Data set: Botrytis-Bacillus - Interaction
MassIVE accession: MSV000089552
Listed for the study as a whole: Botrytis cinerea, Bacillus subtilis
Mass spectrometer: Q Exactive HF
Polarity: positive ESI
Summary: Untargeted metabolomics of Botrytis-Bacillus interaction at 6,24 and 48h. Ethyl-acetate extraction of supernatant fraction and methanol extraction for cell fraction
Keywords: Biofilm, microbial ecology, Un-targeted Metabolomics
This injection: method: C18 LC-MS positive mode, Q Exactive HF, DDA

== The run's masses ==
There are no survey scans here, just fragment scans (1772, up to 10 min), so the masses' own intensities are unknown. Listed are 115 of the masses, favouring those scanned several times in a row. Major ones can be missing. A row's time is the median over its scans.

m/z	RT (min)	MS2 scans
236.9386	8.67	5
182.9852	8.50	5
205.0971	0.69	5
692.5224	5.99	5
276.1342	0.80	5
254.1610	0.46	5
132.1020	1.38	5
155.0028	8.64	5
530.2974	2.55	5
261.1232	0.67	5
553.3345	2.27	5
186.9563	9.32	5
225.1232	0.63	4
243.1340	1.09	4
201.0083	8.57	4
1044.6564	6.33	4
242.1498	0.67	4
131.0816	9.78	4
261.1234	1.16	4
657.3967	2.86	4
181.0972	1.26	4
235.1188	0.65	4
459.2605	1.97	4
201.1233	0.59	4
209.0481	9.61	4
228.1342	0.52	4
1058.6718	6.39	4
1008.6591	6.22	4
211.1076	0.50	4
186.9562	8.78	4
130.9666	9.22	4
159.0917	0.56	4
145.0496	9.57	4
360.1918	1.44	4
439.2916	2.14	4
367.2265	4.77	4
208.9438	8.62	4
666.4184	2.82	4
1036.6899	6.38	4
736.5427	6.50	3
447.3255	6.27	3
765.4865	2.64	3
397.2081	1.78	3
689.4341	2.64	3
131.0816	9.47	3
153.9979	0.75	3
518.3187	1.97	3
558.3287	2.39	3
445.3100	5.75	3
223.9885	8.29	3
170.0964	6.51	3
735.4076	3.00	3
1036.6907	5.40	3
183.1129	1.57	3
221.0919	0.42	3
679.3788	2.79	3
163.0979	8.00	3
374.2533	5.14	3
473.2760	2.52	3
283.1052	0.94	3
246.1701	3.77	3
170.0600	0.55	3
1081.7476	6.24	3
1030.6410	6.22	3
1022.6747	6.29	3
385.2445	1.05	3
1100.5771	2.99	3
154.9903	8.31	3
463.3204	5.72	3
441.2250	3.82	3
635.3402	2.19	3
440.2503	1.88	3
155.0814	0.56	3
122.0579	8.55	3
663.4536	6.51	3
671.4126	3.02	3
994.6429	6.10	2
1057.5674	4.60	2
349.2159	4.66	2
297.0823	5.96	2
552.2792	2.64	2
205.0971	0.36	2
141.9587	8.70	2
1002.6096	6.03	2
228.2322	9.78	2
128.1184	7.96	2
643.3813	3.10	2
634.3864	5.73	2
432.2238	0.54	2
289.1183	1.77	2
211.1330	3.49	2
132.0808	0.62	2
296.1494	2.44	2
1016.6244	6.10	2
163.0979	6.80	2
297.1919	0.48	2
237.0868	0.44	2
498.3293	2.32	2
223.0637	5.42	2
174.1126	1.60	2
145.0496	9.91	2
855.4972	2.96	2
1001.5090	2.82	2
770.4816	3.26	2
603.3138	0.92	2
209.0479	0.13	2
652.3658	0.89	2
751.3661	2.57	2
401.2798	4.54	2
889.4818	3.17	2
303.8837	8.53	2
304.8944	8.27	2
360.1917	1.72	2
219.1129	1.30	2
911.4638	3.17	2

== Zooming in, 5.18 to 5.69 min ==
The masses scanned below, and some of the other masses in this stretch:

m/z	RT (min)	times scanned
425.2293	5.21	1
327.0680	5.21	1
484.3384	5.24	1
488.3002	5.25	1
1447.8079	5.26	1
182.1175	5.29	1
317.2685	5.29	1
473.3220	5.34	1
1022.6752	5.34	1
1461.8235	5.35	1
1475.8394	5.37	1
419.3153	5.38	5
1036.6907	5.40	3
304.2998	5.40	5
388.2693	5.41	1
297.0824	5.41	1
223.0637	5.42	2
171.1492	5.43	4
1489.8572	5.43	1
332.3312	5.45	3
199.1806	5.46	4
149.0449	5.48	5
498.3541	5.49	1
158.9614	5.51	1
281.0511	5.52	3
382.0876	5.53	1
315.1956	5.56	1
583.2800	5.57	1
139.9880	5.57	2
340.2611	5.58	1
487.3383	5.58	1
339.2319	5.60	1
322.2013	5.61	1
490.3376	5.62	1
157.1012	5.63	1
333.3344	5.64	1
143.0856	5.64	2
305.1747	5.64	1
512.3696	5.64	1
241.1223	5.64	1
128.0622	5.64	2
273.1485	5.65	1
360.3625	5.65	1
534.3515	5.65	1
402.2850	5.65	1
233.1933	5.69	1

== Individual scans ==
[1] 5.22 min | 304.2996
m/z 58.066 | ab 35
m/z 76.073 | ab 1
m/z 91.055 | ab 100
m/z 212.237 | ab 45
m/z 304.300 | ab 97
[M]+ of C21H38N: Benzododecinium, CCCCCCCCCCCC[N+](C)(C)Cc1ccccc1, or an isomer much like it. Likely class: Benzene and substituted derivatives.
Annotated peaks: 58.066 C3H8N+; 91.055 C7H7+; 212.237 C14H30N+ (C7H8 lost); 304.300 C21H38N+ precursor

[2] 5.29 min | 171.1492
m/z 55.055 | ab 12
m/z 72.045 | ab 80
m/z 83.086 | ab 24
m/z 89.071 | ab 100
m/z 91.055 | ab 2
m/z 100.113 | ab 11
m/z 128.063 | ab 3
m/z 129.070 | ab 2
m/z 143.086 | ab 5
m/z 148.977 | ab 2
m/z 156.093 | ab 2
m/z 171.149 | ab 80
C9H19N2O+; most likely C9H18N2O as [M+H]+. No structure assigned.
Structure candidates for C9H18N2O [M+H]+, most likely first: 3-Cyclohexyl-1,1-dimethylurea, CN(C)C(=O)NC1CCCCC1: 0.28; none of these: 0.72
Annotated peaks: 55.055 C4H7+ (C5H12N2O lost); 72.045 C3H6NO+ (C6H13N lost); 83.086 C6H11+ (C3H8N2O lost); 89.071 C3H9N2O+ (C6H10 lost); 100.113 C6H14N+ (C3H5NO lost); 171.149 C9H19N2O+ precursor

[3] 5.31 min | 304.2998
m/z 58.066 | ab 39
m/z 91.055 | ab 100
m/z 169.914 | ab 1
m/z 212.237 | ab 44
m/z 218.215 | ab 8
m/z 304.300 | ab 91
[M]+ of C21H38N: Benzododecinium, CCCCCCCCCCCC[N+](C)(C)Cc1ccccc1, or an isomer much like it. Likely class: Benzene and substituted derivatives.
Annotated peaks: 58.066 C3H8N+; 91.055 C7H7+; 212.237 C14H30N+ (C7H8 lost); 304.300 C21H38N+ precursor

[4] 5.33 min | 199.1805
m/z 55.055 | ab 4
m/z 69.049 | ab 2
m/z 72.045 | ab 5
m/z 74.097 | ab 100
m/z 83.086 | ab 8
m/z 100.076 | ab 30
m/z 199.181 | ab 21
Composition C11H23N2O+; not identified further. May be an in-source fragment.
Annotated peaks: 72.045 C3H6NO+ (C8H17N lost); 74.097 C4H12N+ (C7H11NO lost); 83.086 C6H11+ (C5H12N2O lost); 100.076 C5H10NO+ (C6H13N lost); 199.181 C11H23N2O+ precursor

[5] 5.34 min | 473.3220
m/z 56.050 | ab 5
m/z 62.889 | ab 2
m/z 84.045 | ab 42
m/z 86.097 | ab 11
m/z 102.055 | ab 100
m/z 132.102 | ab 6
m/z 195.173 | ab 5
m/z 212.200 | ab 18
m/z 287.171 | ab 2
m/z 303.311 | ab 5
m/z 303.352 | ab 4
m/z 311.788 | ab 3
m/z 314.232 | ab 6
C24H45N2O7+; most likely C24H44N2O7 as [M+H]+. No structure assigned. Likely class: Carboxylic acids and derivatives.
Structure candidates for C24H44N2O7 [M+H]+, most likely first: CCCCCCCCCCC(O)CC(=O)NC(CCC(=O)O)C(=O)NC(CC(C)C)C(=O)O (in silico): 0.06; CCCCCCCCCCC(O)CC(=O)NC(CCC(=O)O)C(=O)NC(C(=O)O)C(C)CC (in silico): 0.04; none of these: 0.90
Annotated peaks: 56.050 C3H6N+; 84.045 C4H6NO+; 86.097 C5H12N+; 102.055 C4H8NO2+; 132.102 C6H14NO2+; 212.200 C13H26NO+

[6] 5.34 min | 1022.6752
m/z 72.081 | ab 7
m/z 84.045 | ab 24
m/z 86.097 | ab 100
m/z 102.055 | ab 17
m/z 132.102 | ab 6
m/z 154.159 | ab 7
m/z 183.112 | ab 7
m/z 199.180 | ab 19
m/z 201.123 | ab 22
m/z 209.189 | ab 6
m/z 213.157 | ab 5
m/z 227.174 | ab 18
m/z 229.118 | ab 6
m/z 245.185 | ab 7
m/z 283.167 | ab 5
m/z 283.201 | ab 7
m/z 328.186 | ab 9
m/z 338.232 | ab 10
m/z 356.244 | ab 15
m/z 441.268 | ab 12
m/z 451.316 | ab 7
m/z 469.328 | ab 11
C52H92N7O13+; most likely C52H91N7O13 as [M+H]+. No structure assigned.
Annotated peaks: 72.081 C4H10N+; 84.045 C4H6NO+; 86.097 C5H12N+; 102.055 C4H8NO2+; 132.102 C6H14NO2+; 154.159 C10H20N+; 199.180 C11H23N2O+; 201.123 C9H17N2O3+; 229.118 C10H17N2O4+; 283.167 C15H19N6+; 338.232 C19H32NO4+; 356.244 C19H34NO5+; 441.268 C16H37N6O8+

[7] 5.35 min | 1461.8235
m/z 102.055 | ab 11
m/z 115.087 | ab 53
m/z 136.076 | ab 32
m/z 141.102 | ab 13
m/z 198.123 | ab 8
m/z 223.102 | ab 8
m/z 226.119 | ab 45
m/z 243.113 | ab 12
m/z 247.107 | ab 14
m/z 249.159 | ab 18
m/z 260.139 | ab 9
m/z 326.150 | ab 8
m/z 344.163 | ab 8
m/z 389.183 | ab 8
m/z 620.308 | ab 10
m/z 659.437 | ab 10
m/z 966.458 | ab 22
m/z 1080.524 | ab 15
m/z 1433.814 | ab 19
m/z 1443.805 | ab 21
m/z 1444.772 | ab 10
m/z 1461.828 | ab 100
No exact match. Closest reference: Plipistatin, CCCCCCCCCCCCCC(O)CC(=O)NC(CCC(=O)O)C(=O)NC(CCCN)C(=O)NC1Cc2ccc(cc2)OC(=O)C(C(C)CC)NC(=O)C(Cc2ccc(O)cc2)NC(=O)C(CCC(N)=O)NC(=O)C2CCCN2C(=O)C(C)NC(=O)C(CCC(=O)O)NC(=O)C(C(C)O)NC1=O ([M+H]+ 1463.8032), shifted by -1.9793 (+CH2 -O). 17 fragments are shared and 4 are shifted. That gives C73H112N12O19 ([M+H]+). The scaffold is a hypothesis.
Annotated peaks: 102.055 C4H8NO2+; 115.087 C5H11N2O+; 136.076 C8H10NO+; 141.102 C7H13N2O+; 226.119 C10H16N3O3+; 243.113 C14H15N2O2+; 247.107 C11H13N5O2+•; 249.159 C12H19N5O+•; 260.139 C14H18N3O2+; 326.150 C18H20N3O3+; 1461.828 C73H113N12O19+ precursor

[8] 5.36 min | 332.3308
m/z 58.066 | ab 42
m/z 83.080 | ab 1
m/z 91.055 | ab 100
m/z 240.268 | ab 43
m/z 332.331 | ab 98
[M]+ of C23H42N: Benzyl-dimethyl-tetradecylammonium, CCCCCCCCCCCCCC[N+](C)(C)Cc1ccccc1, or an isomer much like it. Likely class: Benzene and substituted derivatives.
Annotated peaks: 58.066 C3H8N+; 91.055 C7H7+; 240.268 C16H34N+ (C7H8 lost); 332.331 C23H42N+ precursor

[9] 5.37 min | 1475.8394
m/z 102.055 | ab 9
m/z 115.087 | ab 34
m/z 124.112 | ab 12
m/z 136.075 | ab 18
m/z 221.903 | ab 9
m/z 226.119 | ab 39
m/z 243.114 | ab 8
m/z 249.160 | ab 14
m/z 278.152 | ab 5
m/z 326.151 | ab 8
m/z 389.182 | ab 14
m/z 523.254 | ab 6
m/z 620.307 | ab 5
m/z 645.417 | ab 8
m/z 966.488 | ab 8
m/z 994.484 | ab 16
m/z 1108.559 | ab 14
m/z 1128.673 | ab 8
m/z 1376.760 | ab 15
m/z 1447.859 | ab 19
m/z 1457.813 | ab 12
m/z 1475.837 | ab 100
C74H115N12O19+; most likely C74H114N12O19 as [M+H]+. No structure assigned. Likely class: Peptidomimetics.
Structure candidates for C74H114N12O19 [M+H]+, most likely first: SNA-60-367-17, CCC(C)C1N=C(O)C(Cc2ccc(O)cc2)N=C(O)C(CCC(N)=O)N=C(O)C2CCCN2C(=O)C(C(C)C)N=C(O)C(CCC(=O)O)N=C(O)C(C(C)O)N=C(O)C(NC(=O)C(CCCN)NC(=O)C(CCC(=O)O)NC(=O)CCCCCCCCCCCCC(C)C)Cc2ccc(cc2)OC1=O: 0.19; SNA-60-367-18, CCCCCCCCCCCCCCCC(=O)NC(CCC(=O)O)C(=O)NC(CCCN)C(=O)NC1Cc2ccc(cc2)OC(=O)C(C(C)CC)N=C(O)C(Cc2ccc(O)cc2)N=C(O)C(CCC(N)=O)N=C(O)C2CCCN2C(=O)C(C(C)C)N=C(O)C(CCC(=O)O)N=C(O)C(C(C)O)N=C1O: 0.16; none of these: 0.65
Annotated peaks: 102.055 C4H8NO2+; 115.087 C5H11N2O+; 124.112 C8H14N+; 136.075 C8H10NO+; 226.119 C10H16N3O3+; 243.114 C14H15N2O2+; 249.160 C14H21N2O2+; 278.152 C16H22O4+•; 326.151 C18H20N3O3+; 1376.760 C70H106N9O19+ (C4H9N3 lost); 1457.813 C74H111N11O19+•; 1475.837 C74H115N12O19+ precursor

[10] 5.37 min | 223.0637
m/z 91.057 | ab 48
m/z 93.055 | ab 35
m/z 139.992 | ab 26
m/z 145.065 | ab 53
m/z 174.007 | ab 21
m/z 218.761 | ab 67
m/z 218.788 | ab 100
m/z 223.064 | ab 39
Reads as metal adduct ion. A better scan would help confirm this.

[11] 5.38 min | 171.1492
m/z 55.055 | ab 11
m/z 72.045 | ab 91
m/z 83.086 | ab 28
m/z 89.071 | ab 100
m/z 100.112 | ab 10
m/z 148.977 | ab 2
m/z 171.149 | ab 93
C9H19N2O+; most likely C9H18N2O as [M+H]+. No structure assigned.
Structure candidates for C9H18N2O [M+H]+, most likely first: 3-Cyclohexyl-1,1-dimethylurea, CN(C)C(=O)NC1CCCCC1: 0.28; none of these: 0.72
Annotated peaks: 55.055 C4H7+ (C5H12N2O lost); 72.045 C3H6NO+ (C6H13N lost); 83.086 C6H11+ (C3H8N2O lost); 89.071 C3H9N2O+ (C6H10 lost); 100.112 C6H14N+ (C3H5NO lost); 171.149 C9H19N2O+ precursor

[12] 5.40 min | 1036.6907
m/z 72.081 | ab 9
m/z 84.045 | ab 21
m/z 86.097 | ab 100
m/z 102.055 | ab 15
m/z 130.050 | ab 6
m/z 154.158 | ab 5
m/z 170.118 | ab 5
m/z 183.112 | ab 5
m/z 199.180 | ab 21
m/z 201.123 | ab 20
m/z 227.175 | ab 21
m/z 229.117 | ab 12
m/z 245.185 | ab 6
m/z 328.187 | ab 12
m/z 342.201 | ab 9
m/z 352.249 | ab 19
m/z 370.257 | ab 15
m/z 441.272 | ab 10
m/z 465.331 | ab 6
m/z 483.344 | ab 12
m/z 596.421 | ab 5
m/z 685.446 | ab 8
C53H94N7O13+; most likely C53H93N7O13 as [M+H]+. No structure assigned. Likely class: Peptidomimetics.
Annotated peaks: 72.081 C4H10N+; 84.045 C4H6NO+; 86.097 C5H12N+; 102.055 C4H8NO2+; 130.050 C5H8NO3+; 154.158 C10H20N+; 170.118 C9H16NO2+; 183.112 C9H15N2O2+; 199.180 C11H23N2O+; 201.123 C9H17N2O3+; 227.175 C12H23N2O2+; 229.117 C8H15N5O3+•; 328.187 C15H26N3O5+; 370.257 C16H32N7O3+; 441.272 C21H37N4O6+

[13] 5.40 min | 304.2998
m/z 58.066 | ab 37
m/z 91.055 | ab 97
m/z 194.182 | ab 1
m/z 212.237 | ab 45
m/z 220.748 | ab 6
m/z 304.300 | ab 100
[M]+ of C21H38N: Benzododecinium, CCCCCCCCCCCC[N+](C)(C)Cc1ccccc1, or an isomer much like it. Likely class: Benzene and substituted derivatives.
Annotated peaks: 58.066 C3H8N+; 91.055 C7H7+; 212.237 C14H30N+ (C7H8 lost); 304.300 C21H38N+ precursor

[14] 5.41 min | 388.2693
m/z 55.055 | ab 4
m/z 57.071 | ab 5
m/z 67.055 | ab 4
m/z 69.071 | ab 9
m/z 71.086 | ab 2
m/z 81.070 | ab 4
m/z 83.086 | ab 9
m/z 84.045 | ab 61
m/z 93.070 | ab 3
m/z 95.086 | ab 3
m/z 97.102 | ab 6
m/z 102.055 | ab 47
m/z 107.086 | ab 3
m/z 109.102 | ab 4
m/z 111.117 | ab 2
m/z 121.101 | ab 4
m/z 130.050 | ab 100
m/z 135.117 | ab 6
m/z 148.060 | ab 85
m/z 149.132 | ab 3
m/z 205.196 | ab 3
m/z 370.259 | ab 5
C20H38NO6+; most likely C20H37NO6 as [M+H]+. No structure assigned. Likely class: Carboxylic acids and derivatives.
Annotated peaks: 57.071 C4H9+; 67.055 C5H7+; 69.071 C5H9+; 81.070 C6H9+; 83.086 C6H11+; 84.045 C4H6NO+; 97.102 C7H13+; 102.055 C4H8NO2+; 109.102 C8H13+; 121.101 C9H13+; 130.050 C5H8NO3+; 135.117 C10H15+; 148.060 C5H10NO4+; 370.259 C20H36NO5+ (H2O lost)

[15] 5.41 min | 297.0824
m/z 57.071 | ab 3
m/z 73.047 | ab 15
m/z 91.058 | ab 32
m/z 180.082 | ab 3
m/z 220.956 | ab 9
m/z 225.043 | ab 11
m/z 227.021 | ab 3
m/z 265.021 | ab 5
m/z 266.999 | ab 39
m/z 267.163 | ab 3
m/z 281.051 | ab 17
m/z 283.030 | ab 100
Probably not a sample metabolite as such: iron adduct ion, FeC10H25O4S+.

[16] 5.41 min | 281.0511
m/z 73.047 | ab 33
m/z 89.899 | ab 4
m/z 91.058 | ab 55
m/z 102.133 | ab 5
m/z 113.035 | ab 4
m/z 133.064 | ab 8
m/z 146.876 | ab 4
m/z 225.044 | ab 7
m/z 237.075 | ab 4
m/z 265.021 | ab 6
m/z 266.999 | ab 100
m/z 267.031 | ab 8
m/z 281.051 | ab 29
Reads as siloxane background ion.

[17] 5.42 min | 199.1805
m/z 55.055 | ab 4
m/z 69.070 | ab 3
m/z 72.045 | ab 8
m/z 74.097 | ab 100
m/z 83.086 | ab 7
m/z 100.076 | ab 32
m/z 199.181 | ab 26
Composition C11H23N2O+; not identified further. Likely class: Organic carbonic acids and derivatives. May be an in-source fragment.
Annotated peaks: 55.055 C4H7+ (C7H16N2O lost); 72.045 C3H6NO+ (C8H17N lost); 74.097 C4H12N+ (C7H11NO lost); 83.086 C6H11+ (C5H12N2O lost); 100.076 C5H10NO+ (C6H13N lost); 199.181 C11H23N2O+ precursor

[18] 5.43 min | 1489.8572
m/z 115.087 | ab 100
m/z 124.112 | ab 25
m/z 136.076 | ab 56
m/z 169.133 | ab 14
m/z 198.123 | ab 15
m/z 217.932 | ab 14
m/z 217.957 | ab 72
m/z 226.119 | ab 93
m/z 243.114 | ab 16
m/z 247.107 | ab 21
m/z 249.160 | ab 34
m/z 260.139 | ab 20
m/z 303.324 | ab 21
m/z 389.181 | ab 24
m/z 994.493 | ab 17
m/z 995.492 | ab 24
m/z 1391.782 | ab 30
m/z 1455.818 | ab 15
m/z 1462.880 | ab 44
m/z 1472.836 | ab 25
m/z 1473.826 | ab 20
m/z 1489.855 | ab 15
[M+H]+ of C75H116N12O19; a weak lead is SNA-60-367-23, CCC(C)C1NC(=O)C(Cc2ccc(O)cc2)NC(=O)C(CCC(N)=O)NC(=O)C2CCCN2C(=O)C(C(C)C)NC(=O)C(CCC(=O)O)NC(=O)C(C(C)O)NC(=O)C(NC(=O)C(CCCN)NC(=O)C(CCC(=O)O)NC(=O)CCCCCCCCCCCCCC(C)C)Cc2ccc(cc2)OC1=O or something close to it. Likely class: Peptidomimetics.
Structure candidates for C75H116N12O19 [M+H]+, most likely first: SNA-60-367-23, CCC(C)C1NC(=O)C(Cc2ccc(O)cc2)NC(=O)C(CCC(N)=O)NC(=O)C2CCCN2C(=O)C(C(C)C)NC(=O)C(CCC(=O)O)NC(=O)C(C(C)O)NC(=O)C(NC(=O)C(CCCN)NC(=O)C(CCC(=O)O)NC(=O)CCCCCCCCCCCCCC(C)C)Cc2ccc(cc2)OC1=O: 0.20; SNA-60-367-21, CCC(C)CCCCCCCCCCCCC(=O)NC(CCC(=O)O)C(=O)NC(CCCN)C(=O)NC1Cc2ccc(cc2)OC(=O)C(C(C)CC)NC(=O)C(Cc2ccc(O)cc2)NC(=O)C(CCC(N)=O)NC(=O)C2CCCN2C(=O)C(C(C)C)NC(=O)C(CCC(=O)O)NC(=O)C(C(C)O)NC1=O: 0.12; none of these: 0.68
Annotated peaks: 115.087 C5H11N2O+; 124.112 C8H14N+; 136.076 C8H10NO+; 198.123 C9H16N3O2+; 226.119 C10H16N3O3+; 243.114 C14H15N2O2+; 247.107 C11H13N5O2+•; 249.160 C14H21N2O2+; 260.139 C14H18N3O2+; 303.324 C15H39N6+; 1391.782 C69H107N12O18+ (C6H10O lost); 1455.818 C74H111N12O18+; 1472.836 C75H114N11O19+ (NH3 lost); 1473.826 C74H113N12O19+ (CH4 lost); 1489.855 C75H117N12O19+ precursor

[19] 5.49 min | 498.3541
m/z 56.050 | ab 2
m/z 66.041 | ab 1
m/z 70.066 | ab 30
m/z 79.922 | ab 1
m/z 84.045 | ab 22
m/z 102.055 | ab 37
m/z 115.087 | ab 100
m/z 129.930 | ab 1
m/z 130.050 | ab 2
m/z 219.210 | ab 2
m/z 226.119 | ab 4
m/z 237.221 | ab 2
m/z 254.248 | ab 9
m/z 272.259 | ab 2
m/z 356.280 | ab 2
Tentative composition C26H48N3O6+.
Annotated peaks: 70.066 C4H8N+; 84.045 C4H6NO+; 102.055 C4H8NO2+; 115.087 C5H11N2O+; 254.248 C16H32NO+

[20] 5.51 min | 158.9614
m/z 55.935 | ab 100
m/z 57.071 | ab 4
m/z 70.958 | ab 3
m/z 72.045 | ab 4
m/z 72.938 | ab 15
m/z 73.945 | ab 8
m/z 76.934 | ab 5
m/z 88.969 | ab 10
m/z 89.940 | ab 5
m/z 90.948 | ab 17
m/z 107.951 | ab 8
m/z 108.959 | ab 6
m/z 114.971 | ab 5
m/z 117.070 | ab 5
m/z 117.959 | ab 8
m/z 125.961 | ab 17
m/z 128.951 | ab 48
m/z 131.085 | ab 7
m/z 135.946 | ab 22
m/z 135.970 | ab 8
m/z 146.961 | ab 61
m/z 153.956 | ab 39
Reads as salt cluster ion.

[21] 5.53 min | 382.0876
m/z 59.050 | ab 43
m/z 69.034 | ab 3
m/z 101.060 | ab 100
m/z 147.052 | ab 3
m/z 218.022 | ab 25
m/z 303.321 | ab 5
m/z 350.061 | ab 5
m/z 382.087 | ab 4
Small ions: 101.060 C5H9O2+, 59.050 C3H7O+. Tentative formulas, best first: C18H21ClNO4S+, score 0.12.

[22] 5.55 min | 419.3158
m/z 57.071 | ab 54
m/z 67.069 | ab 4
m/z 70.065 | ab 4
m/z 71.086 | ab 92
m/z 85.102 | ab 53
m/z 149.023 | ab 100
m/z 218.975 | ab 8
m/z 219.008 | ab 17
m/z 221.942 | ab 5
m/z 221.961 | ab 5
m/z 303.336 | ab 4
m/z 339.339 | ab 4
C26H43O4+; most likely C26H42O4 as [M+H]+. No structure assigned.
Annotated peaks: 57.071 C4H9+; 71.086 C5H11+; 85.102 C6H13+; 149.023 C8H5O3+

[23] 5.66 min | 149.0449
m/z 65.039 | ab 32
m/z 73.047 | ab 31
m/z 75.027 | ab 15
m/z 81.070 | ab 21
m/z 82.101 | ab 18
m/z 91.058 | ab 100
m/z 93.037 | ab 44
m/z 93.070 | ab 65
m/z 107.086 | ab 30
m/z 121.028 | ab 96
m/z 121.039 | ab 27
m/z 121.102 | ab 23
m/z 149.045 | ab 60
No confident match or formula.

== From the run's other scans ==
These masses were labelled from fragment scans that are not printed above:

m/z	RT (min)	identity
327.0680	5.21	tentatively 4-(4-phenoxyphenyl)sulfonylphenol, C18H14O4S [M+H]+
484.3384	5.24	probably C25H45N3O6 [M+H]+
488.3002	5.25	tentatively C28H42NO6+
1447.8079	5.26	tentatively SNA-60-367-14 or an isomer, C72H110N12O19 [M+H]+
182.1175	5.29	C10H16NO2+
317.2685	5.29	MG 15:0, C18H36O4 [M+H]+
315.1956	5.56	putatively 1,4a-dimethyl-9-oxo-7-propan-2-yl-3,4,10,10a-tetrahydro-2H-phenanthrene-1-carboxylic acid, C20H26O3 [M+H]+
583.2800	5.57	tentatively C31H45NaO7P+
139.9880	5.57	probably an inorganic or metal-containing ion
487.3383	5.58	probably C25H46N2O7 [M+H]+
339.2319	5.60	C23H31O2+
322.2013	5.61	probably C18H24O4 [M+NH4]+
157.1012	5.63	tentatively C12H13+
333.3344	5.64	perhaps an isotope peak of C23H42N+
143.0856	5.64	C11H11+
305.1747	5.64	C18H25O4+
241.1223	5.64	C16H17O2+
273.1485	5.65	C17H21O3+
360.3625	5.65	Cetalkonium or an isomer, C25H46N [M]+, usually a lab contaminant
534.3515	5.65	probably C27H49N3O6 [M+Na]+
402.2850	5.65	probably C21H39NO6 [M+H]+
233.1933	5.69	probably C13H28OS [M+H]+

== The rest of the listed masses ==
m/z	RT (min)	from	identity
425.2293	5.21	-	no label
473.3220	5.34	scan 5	probably C24H44N2O7 [M+H]+
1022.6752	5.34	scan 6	probably C52H91N7O13 [M+H]+
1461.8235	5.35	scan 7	probably C73H112N12O19 [M+H]+
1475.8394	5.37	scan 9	probably C74H114N12O19 [M+H]+
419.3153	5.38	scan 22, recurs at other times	probably C26H42O4 [M+H]+ (perhaps background, or a peak's tail)
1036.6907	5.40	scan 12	probably C53H93N7O13 [M+H]+
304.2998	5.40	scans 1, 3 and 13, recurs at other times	Benzododecinium or an isomer, C21H38N [M]+, usually a lab contaminant (perhaps background, or a peak's tail)
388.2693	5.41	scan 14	probably C20H37NO6 [M+H]+
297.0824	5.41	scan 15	probably an iron adduct ion
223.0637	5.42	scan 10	probably a metal adduct ion
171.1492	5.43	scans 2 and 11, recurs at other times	probably C9H18N2O [M+H]+ (perhaps background, or a peak's tail)
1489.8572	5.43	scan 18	tentatively SNA-60-367-23 or an isomer, C75H116N12O19 [M+H]+
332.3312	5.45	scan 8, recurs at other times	Benzyl-dimethyl-tetradecylammonium or an isomer, C23H42N [M]+, usually a lab contaminant (perhaps background, or a peak's tail)
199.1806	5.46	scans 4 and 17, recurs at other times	C11H23N2O+ (perhaps background, or a peak's tail)
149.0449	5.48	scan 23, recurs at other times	no label (perhaps background, or a peak's tail)
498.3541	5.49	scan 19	tentatively C26H48N3O6+
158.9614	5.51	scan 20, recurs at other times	probably a salt cluster ion (perhaps background, or a peak's tail)
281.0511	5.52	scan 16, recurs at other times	probably a siloxane background ion (perhaps background, or a peak's tail)
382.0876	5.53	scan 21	no label
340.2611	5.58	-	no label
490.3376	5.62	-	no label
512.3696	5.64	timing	probably [M+H]+ of the molecule that gives 534.3515 (C27H49N3O6)
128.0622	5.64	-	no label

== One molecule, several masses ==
- At 5.65 min, 2 masses probably come from one molecule, C27H49N3O6: 534.3515 [M+Na]+ and 512.3696 [M+H]+.